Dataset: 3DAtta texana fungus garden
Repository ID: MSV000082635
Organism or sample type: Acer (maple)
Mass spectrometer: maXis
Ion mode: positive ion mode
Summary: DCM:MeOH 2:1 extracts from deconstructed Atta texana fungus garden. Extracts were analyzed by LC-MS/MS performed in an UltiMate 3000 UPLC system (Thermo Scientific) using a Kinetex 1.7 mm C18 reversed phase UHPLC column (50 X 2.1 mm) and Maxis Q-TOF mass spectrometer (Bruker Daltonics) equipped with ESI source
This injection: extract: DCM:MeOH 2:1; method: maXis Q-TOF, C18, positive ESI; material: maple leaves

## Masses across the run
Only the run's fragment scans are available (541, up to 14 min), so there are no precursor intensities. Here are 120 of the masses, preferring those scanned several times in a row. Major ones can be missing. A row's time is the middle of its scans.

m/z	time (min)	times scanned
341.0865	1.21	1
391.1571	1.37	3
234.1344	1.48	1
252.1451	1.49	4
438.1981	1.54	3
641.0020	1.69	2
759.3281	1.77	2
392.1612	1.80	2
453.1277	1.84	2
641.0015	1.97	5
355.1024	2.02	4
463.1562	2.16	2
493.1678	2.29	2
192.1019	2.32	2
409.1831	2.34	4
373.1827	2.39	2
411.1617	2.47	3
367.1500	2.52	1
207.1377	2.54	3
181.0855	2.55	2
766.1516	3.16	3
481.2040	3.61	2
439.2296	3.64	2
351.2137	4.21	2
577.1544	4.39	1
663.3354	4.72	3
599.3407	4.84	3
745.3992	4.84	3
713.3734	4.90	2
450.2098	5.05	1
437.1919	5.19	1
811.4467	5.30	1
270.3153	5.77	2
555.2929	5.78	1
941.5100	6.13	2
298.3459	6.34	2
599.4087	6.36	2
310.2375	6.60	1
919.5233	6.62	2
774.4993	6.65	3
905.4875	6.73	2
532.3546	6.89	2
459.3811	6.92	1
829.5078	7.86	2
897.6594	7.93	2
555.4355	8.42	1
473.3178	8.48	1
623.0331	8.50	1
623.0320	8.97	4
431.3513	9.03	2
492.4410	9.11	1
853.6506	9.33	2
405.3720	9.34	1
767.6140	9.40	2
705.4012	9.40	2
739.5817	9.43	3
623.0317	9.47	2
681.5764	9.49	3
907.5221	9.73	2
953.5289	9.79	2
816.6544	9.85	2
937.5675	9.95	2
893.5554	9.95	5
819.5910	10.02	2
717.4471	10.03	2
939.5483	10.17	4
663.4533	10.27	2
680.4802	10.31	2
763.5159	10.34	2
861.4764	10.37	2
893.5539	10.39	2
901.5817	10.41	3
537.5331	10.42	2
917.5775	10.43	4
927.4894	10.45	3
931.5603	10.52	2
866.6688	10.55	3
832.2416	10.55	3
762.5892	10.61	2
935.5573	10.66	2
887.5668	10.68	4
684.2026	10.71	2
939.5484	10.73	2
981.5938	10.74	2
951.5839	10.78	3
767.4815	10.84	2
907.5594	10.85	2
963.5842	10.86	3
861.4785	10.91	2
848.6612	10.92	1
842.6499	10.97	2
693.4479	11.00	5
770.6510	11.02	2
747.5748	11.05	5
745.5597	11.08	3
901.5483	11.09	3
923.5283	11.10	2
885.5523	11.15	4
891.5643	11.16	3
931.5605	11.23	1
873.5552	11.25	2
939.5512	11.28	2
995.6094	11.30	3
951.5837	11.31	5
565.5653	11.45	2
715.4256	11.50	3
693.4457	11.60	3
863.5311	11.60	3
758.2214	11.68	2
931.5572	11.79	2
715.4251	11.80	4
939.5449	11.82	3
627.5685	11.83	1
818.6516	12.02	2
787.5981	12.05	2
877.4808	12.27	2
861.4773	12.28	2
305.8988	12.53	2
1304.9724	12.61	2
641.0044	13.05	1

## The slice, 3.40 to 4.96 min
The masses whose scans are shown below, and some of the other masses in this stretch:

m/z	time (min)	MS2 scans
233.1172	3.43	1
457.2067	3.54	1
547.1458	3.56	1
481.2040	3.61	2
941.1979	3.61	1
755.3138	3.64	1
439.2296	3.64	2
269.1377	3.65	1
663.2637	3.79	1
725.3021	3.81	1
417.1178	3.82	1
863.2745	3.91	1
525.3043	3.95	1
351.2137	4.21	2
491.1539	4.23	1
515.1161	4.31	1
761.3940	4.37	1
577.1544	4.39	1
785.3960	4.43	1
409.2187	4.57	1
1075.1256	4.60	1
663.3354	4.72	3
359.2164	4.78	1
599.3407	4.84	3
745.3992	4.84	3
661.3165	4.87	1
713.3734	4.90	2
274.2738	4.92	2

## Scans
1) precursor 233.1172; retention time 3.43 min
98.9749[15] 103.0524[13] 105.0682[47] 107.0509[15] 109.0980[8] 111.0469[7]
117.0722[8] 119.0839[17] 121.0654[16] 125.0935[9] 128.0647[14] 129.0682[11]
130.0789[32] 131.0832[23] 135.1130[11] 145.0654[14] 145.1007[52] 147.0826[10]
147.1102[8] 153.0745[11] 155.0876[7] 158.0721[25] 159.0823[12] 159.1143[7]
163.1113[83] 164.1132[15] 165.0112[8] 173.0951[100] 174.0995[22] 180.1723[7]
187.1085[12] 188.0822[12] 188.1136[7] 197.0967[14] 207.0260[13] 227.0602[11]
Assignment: Ion formula probably C14H17O3+. This ion alone may not settle the call. (p = 0.80).
Peak assignments:
121.0654 = C8H9O+
145.0654 = C10H9O+ (C4H8O2 lost)
145.1007 = C11H13+ (C3H4O3 lost)
158.0721 = C11H10O+•
163.1113 = C11H15O+ (C3H2O2 lost)
173.0951 = C12H13O+ (C2H4O2 lost)
188.0822 = C12H12O2+•
197.0967 = C14H13O+ (2 H2O lost)

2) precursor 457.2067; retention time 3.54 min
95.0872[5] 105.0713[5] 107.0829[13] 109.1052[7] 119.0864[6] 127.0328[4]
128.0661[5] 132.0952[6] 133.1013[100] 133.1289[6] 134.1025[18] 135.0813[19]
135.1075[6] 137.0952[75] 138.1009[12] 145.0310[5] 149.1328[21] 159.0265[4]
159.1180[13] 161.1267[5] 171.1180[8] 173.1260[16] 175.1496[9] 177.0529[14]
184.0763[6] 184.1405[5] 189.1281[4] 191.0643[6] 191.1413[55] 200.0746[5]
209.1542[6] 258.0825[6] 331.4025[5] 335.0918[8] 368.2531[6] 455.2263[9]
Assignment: Neutral losses: C12H20O10 to 133.1013. Low-mass fragments fit 149.1328 C11H17+, 135.0813 C9H11O+, 133.1013 C10H13+, 119.0864 C9H11+. No confident formula. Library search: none.

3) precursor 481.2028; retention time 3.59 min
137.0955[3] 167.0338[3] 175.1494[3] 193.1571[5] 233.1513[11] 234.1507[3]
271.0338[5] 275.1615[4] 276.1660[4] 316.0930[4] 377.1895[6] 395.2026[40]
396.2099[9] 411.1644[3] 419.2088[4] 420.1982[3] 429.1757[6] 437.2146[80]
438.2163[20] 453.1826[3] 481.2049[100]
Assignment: C22H34NaO10+; most likely C22H34O10 as [M+Na]+. No structure assigned. (p = 0.91).
Peak assignments:
193.1571 = C11H22NaO+
233.1513 = C13H22NaO2+
275.1615 = C15H24NaO3+
395.2026 = C19H32NaO7+ (C3H2O3 lost)
429.1757 = C20H29O10+ (C2H5Na lost)
437.2146 = C21H34NaO8+ (CO2 lost)
481.2049 = precursor

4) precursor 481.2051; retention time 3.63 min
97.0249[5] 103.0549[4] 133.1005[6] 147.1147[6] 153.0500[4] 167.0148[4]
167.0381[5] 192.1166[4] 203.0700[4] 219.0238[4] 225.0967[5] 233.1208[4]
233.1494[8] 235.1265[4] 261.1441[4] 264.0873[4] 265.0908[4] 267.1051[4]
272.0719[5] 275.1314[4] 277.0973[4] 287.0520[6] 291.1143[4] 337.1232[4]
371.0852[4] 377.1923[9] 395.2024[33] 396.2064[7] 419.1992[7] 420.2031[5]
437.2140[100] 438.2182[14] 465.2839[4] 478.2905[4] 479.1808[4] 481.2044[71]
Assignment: C22H34NaO10+; most likely C22H34O10 as [M+Na]+. No structure assigned. A better scan would help confirm this. (p = 0.89).
Peak assignments:
97.0249 = C3H6NaO2+
103.0549 = C8H7+
133.1005 = C10H13+
225.0967 = C8H17O7+
233.1494 = C13H22NaO2+
261.1441 = C14H22NaO3+
265.0908 = C10H17O8+
337.1232 = C15H22NaO7+
377.1923 = C19H30NaO6+
395.2024 = C19H32NaO7+ (C3H2O3 lost)
437.2140 = C21H34NaO8+ (CO2 lost)
481.2044 = precursor

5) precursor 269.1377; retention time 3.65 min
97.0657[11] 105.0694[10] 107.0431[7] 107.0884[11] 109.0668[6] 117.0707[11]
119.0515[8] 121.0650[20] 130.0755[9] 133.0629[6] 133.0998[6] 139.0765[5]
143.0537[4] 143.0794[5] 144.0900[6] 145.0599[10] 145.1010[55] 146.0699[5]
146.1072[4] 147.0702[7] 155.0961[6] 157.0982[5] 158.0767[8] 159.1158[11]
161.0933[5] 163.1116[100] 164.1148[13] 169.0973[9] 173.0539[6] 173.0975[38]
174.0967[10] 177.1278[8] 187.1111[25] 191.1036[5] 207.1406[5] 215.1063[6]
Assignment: C14H21O5+; most likely C14H20O5 as [M+H]+. No structure assigned. (p = 0.91).
Peak assignments:
105.0694 = C8H9+
117.0707 = C9H9+
121.0650 = C8H9O+
145.1010 = C11H13+
159.1158 = C12H15+
163.1116 = C11H15O+
177.1278 = C12H17O+ (C2H4O4 lost)
187.1111 = C13H15O+
215.1063 = C14H15O2+ (3 H2O lost)

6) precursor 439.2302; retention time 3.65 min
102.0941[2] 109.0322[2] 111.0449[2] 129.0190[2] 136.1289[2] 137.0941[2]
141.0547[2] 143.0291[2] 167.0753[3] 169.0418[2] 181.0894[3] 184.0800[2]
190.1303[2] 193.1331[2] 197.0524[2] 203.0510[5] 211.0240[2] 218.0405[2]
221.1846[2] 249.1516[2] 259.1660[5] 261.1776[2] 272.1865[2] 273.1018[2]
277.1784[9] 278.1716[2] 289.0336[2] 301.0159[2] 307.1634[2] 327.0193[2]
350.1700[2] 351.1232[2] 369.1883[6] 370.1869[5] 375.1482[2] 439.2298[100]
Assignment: Neutral losses: C6H10O5 to 277.1784, C6H12O6 to 259.1660. Low-mass fragments fit 141.0547 C7H9O3+, 129.0190 C5H5O4+, 111.0449 C6H7O2+. No confident formula. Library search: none.

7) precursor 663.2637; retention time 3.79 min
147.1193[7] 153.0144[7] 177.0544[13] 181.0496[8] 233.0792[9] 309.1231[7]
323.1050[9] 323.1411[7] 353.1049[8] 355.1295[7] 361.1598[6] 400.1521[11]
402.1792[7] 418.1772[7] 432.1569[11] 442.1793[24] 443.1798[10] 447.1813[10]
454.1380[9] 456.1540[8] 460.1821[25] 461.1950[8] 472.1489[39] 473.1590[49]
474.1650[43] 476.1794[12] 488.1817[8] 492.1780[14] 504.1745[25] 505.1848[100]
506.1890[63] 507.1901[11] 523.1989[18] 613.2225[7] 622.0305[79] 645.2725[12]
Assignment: Ion formula probably C34H39N4O10+. (p = 0.50).
Peak assignments:
153.0144 = C2H5N2O6+
177.0544 = C10H9O3+
309.1231 = C18H17N2O3+
355.1295 = C19H19N2O5+
402.1792 = C24H24N3O3+
432.1569 = C24H22N3O5+
447.1813 = C27H27O6+
454.1380 = C26H20N3O5+
456.1540 = C26H22N3O5+
461.1950 = C28H29O6+
472.1489 = C26H22N3O6+
473.1590 = C28H25O7+
474.1650 = C26H24N3O6+
476.1794 = C26H26N3O6+
488.1817 = C27H26N3O6+
504.1745 = C27H26N3O7+
505.1848 = C29H29O8+
523.1989 = C32H29NO6+•

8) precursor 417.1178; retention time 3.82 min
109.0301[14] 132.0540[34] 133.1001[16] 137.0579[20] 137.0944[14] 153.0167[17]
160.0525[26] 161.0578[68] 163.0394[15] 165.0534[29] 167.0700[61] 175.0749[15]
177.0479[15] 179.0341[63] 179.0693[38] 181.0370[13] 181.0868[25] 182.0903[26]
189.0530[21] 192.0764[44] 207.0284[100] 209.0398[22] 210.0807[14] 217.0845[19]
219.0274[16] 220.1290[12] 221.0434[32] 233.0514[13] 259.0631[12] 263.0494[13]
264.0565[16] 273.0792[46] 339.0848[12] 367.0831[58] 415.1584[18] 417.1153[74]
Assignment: Low-mass fragments fit 133.1001 C10H13+. Tentative formulas, best first: C16H26NaO9S+ 0.13. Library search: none.

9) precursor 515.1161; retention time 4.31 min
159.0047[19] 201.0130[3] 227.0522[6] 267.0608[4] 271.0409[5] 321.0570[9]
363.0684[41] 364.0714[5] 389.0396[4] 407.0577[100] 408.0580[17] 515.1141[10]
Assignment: C23H24NaO12+; most likely C23H24O12 as [M+Na]+. No structure assigned. (p = 0.90).
Peak assignments:
159.0047 = C7H4NaO3+
227.0522 = C8H12NaO6+
267.0608 = C14H12NaO4+
271.0409 = C9H12NaO8+
321.0570 = C13H14NaO8+
515.1141 = precursor

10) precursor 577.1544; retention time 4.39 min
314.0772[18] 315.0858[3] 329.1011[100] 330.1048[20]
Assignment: C27H29O14+; most likely C27H28O14 as [M+H]+. No structure assigned. (p = 0.85).
Peak assignments:
314.0772 = C17H14O6+•
329.1011 = C18H17O6+

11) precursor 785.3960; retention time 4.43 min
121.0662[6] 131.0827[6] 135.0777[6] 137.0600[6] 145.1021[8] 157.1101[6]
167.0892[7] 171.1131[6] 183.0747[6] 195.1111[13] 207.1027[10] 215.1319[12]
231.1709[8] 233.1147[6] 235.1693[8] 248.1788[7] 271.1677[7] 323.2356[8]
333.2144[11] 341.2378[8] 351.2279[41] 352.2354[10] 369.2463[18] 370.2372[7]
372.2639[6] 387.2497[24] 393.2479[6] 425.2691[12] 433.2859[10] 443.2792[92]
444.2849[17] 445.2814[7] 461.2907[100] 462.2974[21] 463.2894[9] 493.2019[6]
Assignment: Ion formula probably C39H61O16+. (p = 0.84). Class: Steroids and steroid derivatives.
Peak assignments:
137.0600 = C8H9O2+
235.1693 = C15H23O2+
271.1677 = C18H23O2+
323.2356 = C23H31O+
369.2463 = C17H37O8+
393.2479 = C19H37O8+
425.2691 = C27H37O4+
443.2792 = C27H39O5+
461.2907 = C27H41O6+
462.2974 = C27H42O6+•
463.2894 = C23H43O9+

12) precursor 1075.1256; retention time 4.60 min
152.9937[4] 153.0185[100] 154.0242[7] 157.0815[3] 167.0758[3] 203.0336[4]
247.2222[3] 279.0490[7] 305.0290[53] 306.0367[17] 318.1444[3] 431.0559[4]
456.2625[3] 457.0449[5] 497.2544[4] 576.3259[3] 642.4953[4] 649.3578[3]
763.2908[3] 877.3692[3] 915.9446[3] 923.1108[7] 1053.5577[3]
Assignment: Composition C48H35O29+; not identified further. (p = 0.91). Class: Tannins.
Peak assignments:
153.0185 = C7H5O4+
203.0336 = C11H7O4+
279.0490 = C13H11O7+
305.0290 = C14H9O8+
306.0367 = C14H10O8+•
457.0449 = C14H17O17+
923.1108 = C41H31O25+

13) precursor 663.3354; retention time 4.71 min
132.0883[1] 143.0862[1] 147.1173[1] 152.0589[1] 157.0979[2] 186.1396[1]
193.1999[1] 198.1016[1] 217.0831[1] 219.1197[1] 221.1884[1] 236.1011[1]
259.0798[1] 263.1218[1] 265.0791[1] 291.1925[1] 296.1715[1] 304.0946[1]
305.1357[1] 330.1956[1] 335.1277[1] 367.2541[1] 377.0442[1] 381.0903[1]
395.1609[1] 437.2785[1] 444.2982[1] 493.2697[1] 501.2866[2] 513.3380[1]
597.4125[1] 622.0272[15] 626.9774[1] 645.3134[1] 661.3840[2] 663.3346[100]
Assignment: Low-mass fragments fit 147.1173 C11H15+, 143.0862 C11H11+. No confident formula. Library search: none.

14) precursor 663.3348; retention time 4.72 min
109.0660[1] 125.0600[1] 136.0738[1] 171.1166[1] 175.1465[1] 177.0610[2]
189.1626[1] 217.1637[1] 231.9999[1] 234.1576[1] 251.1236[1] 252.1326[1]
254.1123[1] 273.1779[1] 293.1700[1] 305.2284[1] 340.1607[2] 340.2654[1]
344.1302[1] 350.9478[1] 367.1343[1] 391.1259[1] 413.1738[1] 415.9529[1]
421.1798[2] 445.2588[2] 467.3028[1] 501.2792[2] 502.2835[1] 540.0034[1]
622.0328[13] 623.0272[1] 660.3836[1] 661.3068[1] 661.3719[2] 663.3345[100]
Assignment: Ion formula probably C33H52NaO12+.

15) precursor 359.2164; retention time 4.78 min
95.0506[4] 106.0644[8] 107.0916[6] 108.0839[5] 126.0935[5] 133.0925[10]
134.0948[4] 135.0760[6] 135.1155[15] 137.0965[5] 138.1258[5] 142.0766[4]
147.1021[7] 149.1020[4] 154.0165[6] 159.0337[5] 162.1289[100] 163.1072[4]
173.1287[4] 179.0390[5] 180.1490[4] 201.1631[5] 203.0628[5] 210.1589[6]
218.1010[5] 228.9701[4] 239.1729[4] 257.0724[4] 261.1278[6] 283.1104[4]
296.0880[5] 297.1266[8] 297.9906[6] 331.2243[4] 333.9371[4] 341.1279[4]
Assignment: Low-mass fragments fit 147.1021 C7H15O3+, 106.0644 C7H8N+. No confident formula. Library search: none.

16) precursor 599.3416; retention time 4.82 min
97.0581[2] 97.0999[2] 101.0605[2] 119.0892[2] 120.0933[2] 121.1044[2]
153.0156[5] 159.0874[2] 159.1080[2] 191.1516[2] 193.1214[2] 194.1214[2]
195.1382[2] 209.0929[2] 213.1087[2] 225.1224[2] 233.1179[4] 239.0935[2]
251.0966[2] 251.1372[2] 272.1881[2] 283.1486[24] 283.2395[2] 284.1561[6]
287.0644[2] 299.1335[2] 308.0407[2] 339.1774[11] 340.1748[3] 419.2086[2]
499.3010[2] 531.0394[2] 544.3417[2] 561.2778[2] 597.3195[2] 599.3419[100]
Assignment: Low-mass fragments fit 101.0605 C5H9O2+. No confident formula. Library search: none.

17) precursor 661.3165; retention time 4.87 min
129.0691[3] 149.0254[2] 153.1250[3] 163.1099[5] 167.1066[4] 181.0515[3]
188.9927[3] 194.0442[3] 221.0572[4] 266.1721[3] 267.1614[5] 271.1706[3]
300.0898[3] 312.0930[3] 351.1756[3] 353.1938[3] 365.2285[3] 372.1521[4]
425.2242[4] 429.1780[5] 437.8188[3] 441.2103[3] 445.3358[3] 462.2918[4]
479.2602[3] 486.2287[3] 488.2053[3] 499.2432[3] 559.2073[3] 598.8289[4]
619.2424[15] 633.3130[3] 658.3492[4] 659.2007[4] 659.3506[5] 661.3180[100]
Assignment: Low-mass fragments fit 129.0691 C10H9+. No confident formula. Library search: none.

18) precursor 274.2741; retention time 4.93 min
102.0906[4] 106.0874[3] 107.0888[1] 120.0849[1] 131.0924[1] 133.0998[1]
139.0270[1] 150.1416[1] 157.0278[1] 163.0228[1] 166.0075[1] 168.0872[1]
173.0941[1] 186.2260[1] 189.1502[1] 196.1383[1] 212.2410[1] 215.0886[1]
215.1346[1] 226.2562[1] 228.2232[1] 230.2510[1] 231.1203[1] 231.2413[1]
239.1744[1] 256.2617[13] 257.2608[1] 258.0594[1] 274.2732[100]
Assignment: Composition C16H36NO2+; not identified further. (p = 0.98).
Possible structures (probability):
22% Palmitic acid, CCCCCCCCCCCCCCCC(=O)O as [M+NH4]+
9% Lauryldiethanolamine, CCCCCCCCCCCCN(CCO)CCO as [M+H]+
69% something else
Peak assignments:
102.0906 = C5H12NO+
256.2617 = C16H34NO+ (H2O lost)
274.2732 = precursor

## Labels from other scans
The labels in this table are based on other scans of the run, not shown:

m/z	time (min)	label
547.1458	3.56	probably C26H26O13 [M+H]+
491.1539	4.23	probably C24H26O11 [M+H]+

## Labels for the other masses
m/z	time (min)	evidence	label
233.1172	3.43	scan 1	tentatively C14H17O3+
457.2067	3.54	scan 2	unassigned
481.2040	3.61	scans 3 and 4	probably C22H34O10 [M+Na]+
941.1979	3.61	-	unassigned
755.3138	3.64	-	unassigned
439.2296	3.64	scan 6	unassigned
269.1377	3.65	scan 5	probably C14H20O5 [M+H]+
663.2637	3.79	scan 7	tentatively C34H39N4O10+
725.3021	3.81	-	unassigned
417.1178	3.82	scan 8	unassigned
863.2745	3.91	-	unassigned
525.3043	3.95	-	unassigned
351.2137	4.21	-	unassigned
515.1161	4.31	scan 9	probably C23H24O12 [M+Na]+
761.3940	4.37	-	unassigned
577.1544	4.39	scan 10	probably C27H28O14 [M+H]+
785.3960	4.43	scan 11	tentatively C39H61O16+
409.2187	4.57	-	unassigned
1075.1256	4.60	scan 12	C48H35O29+
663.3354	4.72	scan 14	tentatively C33H52NaO12+
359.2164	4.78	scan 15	unassigned
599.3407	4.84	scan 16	unassigned
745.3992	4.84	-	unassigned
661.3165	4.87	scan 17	unassigned
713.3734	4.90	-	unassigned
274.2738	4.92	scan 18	C16H36NO2+